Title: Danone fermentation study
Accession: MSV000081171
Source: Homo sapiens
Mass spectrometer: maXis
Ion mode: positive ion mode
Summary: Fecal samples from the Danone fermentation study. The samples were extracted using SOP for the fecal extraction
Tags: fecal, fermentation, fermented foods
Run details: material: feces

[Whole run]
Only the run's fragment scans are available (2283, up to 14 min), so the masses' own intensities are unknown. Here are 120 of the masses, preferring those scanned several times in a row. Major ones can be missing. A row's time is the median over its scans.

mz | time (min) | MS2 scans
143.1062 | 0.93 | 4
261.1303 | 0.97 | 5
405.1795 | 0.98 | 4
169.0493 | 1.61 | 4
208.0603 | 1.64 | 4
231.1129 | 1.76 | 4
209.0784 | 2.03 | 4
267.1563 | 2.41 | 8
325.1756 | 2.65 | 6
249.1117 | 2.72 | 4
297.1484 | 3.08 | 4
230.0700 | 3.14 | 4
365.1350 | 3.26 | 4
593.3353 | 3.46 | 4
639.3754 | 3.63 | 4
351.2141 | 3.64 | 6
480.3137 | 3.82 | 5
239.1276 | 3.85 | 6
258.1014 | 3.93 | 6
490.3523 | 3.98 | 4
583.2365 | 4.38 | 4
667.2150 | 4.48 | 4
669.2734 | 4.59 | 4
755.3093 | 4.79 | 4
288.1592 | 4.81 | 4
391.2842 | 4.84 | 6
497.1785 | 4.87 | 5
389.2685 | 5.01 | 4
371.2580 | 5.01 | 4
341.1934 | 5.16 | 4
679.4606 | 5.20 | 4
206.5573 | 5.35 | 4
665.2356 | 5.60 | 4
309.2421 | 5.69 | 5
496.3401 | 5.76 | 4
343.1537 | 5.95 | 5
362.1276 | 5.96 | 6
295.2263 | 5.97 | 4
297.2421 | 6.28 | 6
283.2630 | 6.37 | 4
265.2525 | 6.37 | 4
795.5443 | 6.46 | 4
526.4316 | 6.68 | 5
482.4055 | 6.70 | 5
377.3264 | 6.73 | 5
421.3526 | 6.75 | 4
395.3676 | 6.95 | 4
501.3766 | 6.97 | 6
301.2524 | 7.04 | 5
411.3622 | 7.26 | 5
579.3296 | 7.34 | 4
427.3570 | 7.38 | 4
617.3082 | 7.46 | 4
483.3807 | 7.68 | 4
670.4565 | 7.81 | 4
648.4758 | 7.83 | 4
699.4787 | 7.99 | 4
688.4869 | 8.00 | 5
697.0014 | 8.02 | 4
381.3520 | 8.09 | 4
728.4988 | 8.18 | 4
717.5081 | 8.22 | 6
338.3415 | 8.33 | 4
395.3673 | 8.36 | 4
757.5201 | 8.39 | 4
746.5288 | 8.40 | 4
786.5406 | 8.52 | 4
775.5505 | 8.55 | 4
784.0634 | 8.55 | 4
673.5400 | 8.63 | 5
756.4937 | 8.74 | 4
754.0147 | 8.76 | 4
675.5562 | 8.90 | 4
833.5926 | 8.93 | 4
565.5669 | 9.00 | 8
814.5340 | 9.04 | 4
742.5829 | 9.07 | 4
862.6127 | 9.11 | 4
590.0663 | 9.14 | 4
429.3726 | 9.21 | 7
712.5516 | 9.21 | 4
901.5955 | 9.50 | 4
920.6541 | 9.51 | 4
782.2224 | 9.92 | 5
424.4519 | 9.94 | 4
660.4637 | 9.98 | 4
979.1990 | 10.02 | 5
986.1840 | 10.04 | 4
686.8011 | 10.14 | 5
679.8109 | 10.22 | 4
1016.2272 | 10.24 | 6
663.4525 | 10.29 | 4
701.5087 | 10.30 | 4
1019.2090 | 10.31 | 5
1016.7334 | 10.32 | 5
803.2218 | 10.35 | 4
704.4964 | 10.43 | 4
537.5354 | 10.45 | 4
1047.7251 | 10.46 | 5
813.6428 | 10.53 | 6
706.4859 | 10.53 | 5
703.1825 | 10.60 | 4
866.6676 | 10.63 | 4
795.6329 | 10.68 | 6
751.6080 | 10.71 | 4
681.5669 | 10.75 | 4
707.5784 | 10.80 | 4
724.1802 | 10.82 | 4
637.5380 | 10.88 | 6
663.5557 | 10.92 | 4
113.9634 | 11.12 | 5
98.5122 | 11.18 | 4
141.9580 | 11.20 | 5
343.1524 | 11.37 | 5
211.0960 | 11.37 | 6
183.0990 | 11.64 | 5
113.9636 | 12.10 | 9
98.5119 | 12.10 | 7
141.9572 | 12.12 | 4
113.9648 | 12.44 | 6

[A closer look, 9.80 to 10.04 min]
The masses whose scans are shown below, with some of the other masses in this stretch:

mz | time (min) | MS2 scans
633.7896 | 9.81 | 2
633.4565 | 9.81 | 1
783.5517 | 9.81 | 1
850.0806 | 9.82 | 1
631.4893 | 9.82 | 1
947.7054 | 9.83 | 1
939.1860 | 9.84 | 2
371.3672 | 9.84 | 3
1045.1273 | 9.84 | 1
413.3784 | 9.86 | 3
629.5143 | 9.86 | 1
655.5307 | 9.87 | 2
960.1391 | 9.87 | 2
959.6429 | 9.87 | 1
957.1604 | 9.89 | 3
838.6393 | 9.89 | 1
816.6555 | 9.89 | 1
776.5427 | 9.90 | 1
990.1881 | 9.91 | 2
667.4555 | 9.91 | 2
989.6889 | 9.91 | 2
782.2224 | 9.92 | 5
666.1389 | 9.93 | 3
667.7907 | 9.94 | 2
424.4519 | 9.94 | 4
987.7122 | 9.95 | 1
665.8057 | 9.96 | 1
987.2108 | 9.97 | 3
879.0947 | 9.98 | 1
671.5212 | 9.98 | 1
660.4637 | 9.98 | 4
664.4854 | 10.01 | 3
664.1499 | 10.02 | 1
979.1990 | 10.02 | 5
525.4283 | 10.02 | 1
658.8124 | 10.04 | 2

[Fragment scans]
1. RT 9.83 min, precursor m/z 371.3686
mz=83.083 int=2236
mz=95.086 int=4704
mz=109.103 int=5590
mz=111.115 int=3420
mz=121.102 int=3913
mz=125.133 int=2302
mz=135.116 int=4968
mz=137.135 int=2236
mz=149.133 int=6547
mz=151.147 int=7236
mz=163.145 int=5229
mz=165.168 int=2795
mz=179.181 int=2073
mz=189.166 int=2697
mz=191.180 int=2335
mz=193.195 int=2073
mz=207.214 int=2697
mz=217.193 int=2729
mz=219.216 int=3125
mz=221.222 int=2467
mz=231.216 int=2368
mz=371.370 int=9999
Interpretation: Composition C27H47+; not identified further. A better scan would help confirm this.

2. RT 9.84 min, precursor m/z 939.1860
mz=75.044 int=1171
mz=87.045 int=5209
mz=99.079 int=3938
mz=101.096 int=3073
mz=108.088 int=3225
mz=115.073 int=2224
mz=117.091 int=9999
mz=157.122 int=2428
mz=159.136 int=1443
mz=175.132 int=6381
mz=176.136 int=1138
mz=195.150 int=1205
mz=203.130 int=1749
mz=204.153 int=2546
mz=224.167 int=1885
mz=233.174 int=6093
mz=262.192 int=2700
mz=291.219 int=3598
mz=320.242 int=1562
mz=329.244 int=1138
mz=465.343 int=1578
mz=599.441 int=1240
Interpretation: By mass alone: 87.045 C4H7O2+, 75.044 C3H7O2+.

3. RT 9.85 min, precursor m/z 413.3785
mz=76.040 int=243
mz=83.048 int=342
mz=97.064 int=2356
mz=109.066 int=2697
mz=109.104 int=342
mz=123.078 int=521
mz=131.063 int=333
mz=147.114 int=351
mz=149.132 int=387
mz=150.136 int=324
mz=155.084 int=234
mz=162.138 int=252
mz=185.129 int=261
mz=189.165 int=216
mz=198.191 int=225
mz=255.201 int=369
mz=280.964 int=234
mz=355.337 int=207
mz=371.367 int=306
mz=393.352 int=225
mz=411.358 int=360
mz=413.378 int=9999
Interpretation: Ion formula probably C29H49O+. Confidence 0.79. Class: Steroids and steroid derivatives.
Peak assignments:
- 413.378 C29H49O+ (precursor)
- 371.367 C27H47+
- 355.337 C26H43+
- 189.165 C14H21+
- 155.084 C12H11+
- 149.132 C11H17+
- 109.066 C7H9O+
- 97.064 C6H9O+
- 83.048 C5H7O+
Chance of each structure for C29H48O [M+H]+:
- CC(C)CCCC(C)C1CCC2C3C(CCC12C)C1(C)CCC(=O)C=C1CC3(C)C, p=9%
- CCC(CCCCC1CCC2C3CCC4=CC(=O)CCC4(C)C3CCC12C)C(C)C, p=4%
- none of these, p=87%

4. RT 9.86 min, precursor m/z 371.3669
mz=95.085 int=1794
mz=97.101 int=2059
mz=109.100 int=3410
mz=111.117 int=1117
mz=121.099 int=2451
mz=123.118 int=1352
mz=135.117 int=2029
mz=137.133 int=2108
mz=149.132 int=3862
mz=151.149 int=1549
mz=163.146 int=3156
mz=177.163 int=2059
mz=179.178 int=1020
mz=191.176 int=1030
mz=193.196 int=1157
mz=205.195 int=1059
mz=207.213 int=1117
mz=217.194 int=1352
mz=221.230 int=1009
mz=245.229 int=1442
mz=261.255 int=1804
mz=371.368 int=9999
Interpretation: Composition C27H47+; not identified further. Confidence 0.99.
Peak assignments:
- 371.368 C27H47+ (precursor)
- 261.255 C19H33+
- 217.194 C16H25+
- 205.195 C15H25+
- 193.196 C14H25+
- 179.178 C13H23+
- 177.163 C13H21+
- 163.146 C12H19+
- 151.149 C11H19+
- 149.132 C11H17+
- 137.133 C10H17+
- 135.117 C10H15+
- 123.118 C9H15+
- 121.099 C9H13+
- 111.117 C8H15+
- 109.100 C8H13+
- 97.101 C7H13+
- 95.085 C7H11+

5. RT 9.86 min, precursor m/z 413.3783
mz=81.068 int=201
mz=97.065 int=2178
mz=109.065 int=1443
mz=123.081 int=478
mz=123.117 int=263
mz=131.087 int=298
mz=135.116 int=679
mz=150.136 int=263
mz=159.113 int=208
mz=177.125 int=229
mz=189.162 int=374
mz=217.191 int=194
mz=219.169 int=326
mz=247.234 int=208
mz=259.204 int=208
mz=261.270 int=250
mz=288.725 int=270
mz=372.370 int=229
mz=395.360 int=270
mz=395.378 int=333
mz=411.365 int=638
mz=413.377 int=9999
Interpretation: Ion formula probably C29H49O+. Confidence 0.67. Class: Steroids and steroid derivatives.
Peak assignments:
- 413.377 C29H49O+ (precursor)
- 259.204 C18H27O+
- 135.116 C10H15+
- 123.117 C9H15+
- 123.081 C8H11O+
- 109.065 C7H9O+
- 97.065 C6H9O+
Chance of each structure for C29H48O [M+H]+:
- CC(C)CCCC(C)C1CCC2C3C(CCC12C)C1(C)CCC(=O)C=C1CC3(C)C, p=7%
- CCC1CC2=CC(=O)CCC2(C)C2CCC3(C)C(C(C)CCCC(C)C)CCC3C12, p=6%
- CC(C)C(C)CCC(C)C1CCC2C3C(C)CC4=CC(=O)CCC4(C)C3CCC12C, p=5%
- none of these, p=82%

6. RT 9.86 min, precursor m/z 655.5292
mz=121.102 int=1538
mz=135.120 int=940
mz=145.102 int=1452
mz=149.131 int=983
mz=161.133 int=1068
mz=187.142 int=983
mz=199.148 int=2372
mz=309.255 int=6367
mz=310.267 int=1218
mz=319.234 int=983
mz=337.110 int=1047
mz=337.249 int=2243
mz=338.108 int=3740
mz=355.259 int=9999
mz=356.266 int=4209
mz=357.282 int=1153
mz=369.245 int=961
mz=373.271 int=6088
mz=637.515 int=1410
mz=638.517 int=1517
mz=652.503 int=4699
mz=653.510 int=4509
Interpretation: Ion formula probably C42H71O5+.

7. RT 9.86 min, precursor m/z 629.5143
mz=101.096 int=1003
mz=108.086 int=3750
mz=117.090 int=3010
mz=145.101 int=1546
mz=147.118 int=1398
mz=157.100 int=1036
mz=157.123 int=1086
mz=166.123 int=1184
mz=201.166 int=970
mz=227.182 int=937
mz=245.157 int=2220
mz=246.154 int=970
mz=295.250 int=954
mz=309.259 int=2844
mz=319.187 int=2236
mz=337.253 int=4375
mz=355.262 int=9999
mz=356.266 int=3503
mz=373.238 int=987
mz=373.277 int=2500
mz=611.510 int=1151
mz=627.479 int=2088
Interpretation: Composition C40H69O5+; not identified further. Confidence 0.92. Class: Steroids and steroid derivatives.
Peak assignments:
- 373.238 C23H33O4+
- 355.262 C24H35O2+
- 337.253 C24H33O+
- 319.187 C19H27O4+
- 309.259 C23H33+
- 157.123 C9H17O2+
- 157.100 C12H13+
- 147.118 C11H15+
- 145.101 C11H13+
- 117.090 C6H13O2+
- 101.096 C6H13O+

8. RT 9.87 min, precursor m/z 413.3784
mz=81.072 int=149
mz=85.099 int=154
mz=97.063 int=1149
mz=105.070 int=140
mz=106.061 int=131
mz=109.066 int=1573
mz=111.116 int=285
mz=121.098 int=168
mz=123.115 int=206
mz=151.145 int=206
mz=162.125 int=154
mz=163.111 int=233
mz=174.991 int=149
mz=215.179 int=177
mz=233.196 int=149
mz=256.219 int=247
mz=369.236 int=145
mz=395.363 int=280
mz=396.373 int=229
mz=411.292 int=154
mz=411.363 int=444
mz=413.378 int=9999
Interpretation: Ion formula probably C29H49O+. Confidence 0.83. Class: Steroids and steroid derivatives.
Peak assignments:
- 413.378 C29H49O+ (precursor)
- 395.363 C29H47+
- 215.179 C16H23+
- 163.111 C11H15O+
- 123.115 C9H15+
- 111.116 C8H15+
- 109.066 C7H9O+
- 105.070 C8H9+
- 97.063 C6H9O+
Chance of each structure for C29H48O [M+H]+:
- CC(C)CCCC(C)C1CCC2C3C(CCC12C)C1(C)CCC(=O)C=C1CC3(C)C, p=9%
- CC(C)C(C)CCC(C)C1CCC2C3C(C)CC4=CC(=O)CCC4(C)C3CCC12C, p=8%
- none of these, p=83%

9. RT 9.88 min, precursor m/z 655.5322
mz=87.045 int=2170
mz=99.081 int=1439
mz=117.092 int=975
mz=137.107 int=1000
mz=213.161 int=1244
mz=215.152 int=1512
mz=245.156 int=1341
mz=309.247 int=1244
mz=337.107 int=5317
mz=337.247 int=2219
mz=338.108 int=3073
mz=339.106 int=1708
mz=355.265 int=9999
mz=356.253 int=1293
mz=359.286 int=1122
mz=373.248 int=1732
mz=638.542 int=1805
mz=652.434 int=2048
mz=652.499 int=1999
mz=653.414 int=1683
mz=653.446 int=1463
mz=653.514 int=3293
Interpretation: Composition C42H71O5+; not identified further. A better scan would help confirm this.

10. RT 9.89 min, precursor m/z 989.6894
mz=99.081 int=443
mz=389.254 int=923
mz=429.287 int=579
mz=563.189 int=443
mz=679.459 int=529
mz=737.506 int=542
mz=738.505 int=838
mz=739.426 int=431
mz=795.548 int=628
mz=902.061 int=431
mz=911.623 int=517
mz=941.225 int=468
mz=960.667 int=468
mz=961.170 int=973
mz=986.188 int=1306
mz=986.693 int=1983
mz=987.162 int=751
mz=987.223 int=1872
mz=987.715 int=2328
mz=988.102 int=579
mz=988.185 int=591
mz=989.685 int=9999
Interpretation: No confident match or formula.

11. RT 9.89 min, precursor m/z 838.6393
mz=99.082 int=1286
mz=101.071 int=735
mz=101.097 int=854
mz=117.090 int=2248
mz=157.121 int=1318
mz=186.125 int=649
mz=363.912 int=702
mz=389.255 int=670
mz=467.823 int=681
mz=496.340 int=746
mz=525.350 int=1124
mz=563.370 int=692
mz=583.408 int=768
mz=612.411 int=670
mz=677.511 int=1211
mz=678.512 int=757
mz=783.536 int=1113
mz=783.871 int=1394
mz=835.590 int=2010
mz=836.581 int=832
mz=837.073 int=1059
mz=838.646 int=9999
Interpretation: By mass alone: 101.097 C6H13O+, 101.071 C4H9N2O+, 99.082 C6H11O+.

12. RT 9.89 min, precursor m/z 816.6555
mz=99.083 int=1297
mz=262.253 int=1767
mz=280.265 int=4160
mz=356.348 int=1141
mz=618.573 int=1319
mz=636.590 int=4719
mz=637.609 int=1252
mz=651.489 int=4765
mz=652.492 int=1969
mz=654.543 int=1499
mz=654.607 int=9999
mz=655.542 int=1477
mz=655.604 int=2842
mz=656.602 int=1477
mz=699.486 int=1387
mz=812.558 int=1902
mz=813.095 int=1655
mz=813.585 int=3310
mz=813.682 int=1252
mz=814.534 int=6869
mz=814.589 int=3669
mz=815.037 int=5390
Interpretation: Probably HexCer 40:1;O4, C46H89NO10, as [M+H]+. Confidence 0.75.
Peak assignments:
- 656.602 C43H78NO3+
- 655.604 C44H79O3+
- 654.607 C40H80NO5+
- 637.609 C41H81O4+
- 636.590 C40H78NO4+
- 280.265 C18H34NO+
- 262.253 C18H32N+

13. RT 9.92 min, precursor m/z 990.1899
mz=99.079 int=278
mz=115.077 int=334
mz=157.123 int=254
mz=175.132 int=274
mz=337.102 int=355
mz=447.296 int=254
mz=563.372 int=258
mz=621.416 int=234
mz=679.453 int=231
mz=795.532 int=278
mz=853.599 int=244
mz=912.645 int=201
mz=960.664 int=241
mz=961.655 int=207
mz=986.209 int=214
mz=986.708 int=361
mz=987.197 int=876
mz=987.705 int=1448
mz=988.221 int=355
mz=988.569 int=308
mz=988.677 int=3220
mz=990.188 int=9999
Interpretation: By mass alone: 157.123 C9H17O2+, 115.077 C6H11O2+.

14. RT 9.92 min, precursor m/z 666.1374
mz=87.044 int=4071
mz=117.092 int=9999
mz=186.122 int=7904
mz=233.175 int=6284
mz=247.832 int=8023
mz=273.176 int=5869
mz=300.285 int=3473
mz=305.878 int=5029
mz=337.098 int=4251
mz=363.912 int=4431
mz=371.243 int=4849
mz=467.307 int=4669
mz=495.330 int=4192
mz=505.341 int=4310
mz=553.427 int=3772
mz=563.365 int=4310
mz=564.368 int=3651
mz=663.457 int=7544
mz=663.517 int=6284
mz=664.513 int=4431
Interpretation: Ion formula probably C21H30N7O14P2+. A better scan would help confirm this.

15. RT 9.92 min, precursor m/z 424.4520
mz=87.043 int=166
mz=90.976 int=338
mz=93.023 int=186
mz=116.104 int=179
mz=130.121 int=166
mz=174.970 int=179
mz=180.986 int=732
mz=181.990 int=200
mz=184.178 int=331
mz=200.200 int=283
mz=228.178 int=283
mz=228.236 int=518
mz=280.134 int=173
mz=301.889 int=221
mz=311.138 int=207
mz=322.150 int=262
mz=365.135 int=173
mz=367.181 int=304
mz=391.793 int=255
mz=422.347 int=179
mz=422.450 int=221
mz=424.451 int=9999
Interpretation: Ion formula probably C28H58NO+. A better scan would help confirm this.

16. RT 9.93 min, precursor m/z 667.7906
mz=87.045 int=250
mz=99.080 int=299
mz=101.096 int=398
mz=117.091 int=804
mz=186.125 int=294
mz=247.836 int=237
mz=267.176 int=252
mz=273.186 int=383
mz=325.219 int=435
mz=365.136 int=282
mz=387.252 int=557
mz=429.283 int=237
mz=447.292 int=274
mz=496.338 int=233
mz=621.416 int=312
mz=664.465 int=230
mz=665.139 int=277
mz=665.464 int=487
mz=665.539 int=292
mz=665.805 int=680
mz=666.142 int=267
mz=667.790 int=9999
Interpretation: Reads as inorganic or metal-containing ion. A better scan would help confirm this. Confidence 0.78.

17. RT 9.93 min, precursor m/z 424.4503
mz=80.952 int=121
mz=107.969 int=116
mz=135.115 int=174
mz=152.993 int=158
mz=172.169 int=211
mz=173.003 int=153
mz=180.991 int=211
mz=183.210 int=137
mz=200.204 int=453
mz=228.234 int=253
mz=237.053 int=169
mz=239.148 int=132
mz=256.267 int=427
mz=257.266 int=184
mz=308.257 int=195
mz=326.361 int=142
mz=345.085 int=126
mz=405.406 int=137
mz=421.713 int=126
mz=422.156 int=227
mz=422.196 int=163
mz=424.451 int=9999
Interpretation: Ion formula probably C28H58NO+. A better scan would help confirm this.

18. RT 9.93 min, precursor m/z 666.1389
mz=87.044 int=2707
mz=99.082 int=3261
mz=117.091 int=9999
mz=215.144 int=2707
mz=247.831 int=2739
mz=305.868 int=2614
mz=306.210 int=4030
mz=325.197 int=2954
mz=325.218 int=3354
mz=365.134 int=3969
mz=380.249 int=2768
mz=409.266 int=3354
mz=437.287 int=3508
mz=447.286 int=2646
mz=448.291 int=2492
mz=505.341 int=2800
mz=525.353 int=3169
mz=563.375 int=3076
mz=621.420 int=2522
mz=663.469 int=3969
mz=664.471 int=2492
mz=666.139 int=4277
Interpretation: Reads as inorganic or metal-containing ion. A better scan would help confirm this. Confidence 0.78.

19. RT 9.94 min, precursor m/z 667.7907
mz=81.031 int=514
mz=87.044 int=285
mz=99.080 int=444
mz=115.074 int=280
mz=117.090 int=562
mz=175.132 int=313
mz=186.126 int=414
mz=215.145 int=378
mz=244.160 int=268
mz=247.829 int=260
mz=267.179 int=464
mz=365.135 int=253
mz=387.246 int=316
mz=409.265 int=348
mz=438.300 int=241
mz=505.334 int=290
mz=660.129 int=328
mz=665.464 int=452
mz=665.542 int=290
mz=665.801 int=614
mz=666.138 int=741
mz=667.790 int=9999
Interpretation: Reads as inorganic or metal-containing ion. A better scan would help confirm this. Confidence 0.78.

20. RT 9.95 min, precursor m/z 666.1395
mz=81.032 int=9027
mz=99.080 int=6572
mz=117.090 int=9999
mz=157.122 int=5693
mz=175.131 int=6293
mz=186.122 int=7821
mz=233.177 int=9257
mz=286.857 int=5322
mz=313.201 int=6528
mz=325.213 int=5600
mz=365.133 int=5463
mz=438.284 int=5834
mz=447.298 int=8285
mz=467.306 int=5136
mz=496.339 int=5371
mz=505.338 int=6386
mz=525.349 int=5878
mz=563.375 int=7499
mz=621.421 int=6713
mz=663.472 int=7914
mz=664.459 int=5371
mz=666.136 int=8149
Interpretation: Reads as inorganic or metal-containing ion. A better scan would help confirm this. Confidence 0.78.

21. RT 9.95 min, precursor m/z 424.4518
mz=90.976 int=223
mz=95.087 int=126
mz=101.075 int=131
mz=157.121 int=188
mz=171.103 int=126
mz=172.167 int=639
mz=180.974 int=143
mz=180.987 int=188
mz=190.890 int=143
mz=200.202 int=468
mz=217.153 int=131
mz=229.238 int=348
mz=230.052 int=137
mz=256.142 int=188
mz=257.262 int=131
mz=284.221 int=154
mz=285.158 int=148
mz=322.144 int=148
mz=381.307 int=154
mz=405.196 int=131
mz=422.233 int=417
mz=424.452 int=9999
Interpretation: Ion formula probably C28H58NO+. A better scan would help confirm this.

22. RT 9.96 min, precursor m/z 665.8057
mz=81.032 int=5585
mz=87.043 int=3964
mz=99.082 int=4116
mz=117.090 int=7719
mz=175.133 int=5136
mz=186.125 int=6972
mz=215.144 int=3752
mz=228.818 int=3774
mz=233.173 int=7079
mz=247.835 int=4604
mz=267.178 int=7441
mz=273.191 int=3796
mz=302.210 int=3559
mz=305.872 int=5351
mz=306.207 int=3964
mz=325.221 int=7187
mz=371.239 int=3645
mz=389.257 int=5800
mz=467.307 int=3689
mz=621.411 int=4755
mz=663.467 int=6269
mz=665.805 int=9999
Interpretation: Reads as inorganic or metal-containing ion. A better scan would help confirm this. Confidence 0.72.

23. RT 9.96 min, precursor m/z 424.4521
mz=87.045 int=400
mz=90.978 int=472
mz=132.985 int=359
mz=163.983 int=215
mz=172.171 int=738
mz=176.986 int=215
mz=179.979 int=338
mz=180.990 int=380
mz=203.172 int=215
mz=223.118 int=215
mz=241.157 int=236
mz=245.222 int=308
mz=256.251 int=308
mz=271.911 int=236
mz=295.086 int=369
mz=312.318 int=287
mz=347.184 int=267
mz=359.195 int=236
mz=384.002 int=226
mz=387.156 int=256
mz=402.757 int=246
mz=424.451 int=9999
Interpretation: Ion formula probably C28H58NO+. A better scan would help confirm this.

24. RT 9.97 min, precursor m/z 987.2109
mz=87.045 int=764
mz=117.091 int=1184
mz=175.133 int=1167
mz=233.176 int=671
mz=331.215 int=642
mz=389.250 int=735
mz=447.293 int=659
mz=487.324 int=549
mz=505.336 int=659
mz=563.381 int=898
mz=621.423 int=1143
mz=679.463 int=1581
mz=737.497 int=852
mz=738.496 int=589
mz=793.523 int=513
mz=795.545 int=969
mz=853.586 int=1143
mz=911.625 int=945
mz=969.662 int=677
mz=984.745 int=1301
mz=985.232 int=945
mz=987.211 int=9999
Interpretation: By mass alone: 87.045 C4H7O2+.

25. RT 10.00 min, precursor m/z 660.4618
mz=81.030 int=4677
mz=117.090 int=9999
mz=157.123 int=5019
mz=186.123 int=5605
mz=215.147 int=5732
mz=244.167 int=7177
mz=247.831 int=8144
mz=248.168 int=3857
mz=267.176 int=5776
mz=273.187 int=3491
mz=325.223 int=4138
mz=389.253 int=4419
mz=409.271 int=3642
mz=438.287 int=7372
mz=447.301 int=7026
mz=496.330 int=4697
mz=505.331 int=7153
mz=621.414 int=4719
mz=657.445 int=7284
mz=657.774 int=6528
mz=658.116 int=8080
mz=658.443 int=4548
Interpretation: By mass alone: 157.123 C9H17O2+.

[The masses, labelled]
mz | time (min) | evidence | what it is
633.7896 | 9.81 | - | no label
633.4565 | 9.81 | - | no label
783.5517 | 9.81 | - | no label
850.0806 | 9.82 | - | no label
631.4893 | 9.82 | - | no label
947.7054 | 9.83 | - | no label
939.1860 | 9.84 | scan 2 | no label
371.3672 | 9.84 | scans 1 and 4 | probably C27H47+
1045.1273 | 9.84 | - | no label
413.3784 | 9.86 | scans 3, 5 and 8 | tentatively C29H49O+
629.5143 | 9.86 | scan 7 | C40H69O5+
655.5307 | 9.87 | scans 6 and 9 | tentatively C42H71O5+
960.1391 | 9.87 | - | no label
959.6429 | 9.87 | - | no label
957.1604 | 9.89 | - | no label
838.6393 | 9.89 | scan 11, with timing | probably [M+Na]+ of the molecule that gives 816.6555 (likely HexCer 40:1;O4)
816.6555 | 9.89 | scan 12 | likely HexCer 40:1;O4, C46H89NO10 [M+H]+
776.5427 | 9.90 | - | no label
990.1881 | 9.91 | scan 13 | no label
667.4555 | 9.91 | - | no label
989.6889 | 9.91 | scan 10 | no label
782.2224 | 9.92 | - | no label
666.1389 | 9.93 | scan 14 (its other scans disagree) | tentatively C21H30N7O14P2+
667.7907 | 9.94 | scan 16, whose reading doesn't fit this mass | no label
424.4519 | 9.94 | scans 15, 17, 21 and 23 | tentatively C28H58NO+
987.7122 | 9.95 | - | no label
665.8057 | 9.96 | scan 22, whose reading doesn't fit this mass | no label
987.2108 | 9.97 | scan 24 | no label
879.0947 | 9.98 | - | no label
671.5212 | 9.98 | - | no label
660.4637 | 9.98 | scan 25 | no label
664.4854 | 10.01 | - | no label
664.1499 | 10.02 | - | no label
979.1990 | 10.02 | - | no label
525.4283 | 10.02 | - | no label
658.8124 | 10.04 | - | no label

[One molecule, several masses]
- At 9.89 min, 2 masses probably come from one molecule, likely HexCer 40:1;O4 (C46H89NO10): 816.6555 [M+H]+ and 838.6393 [M+Na]+.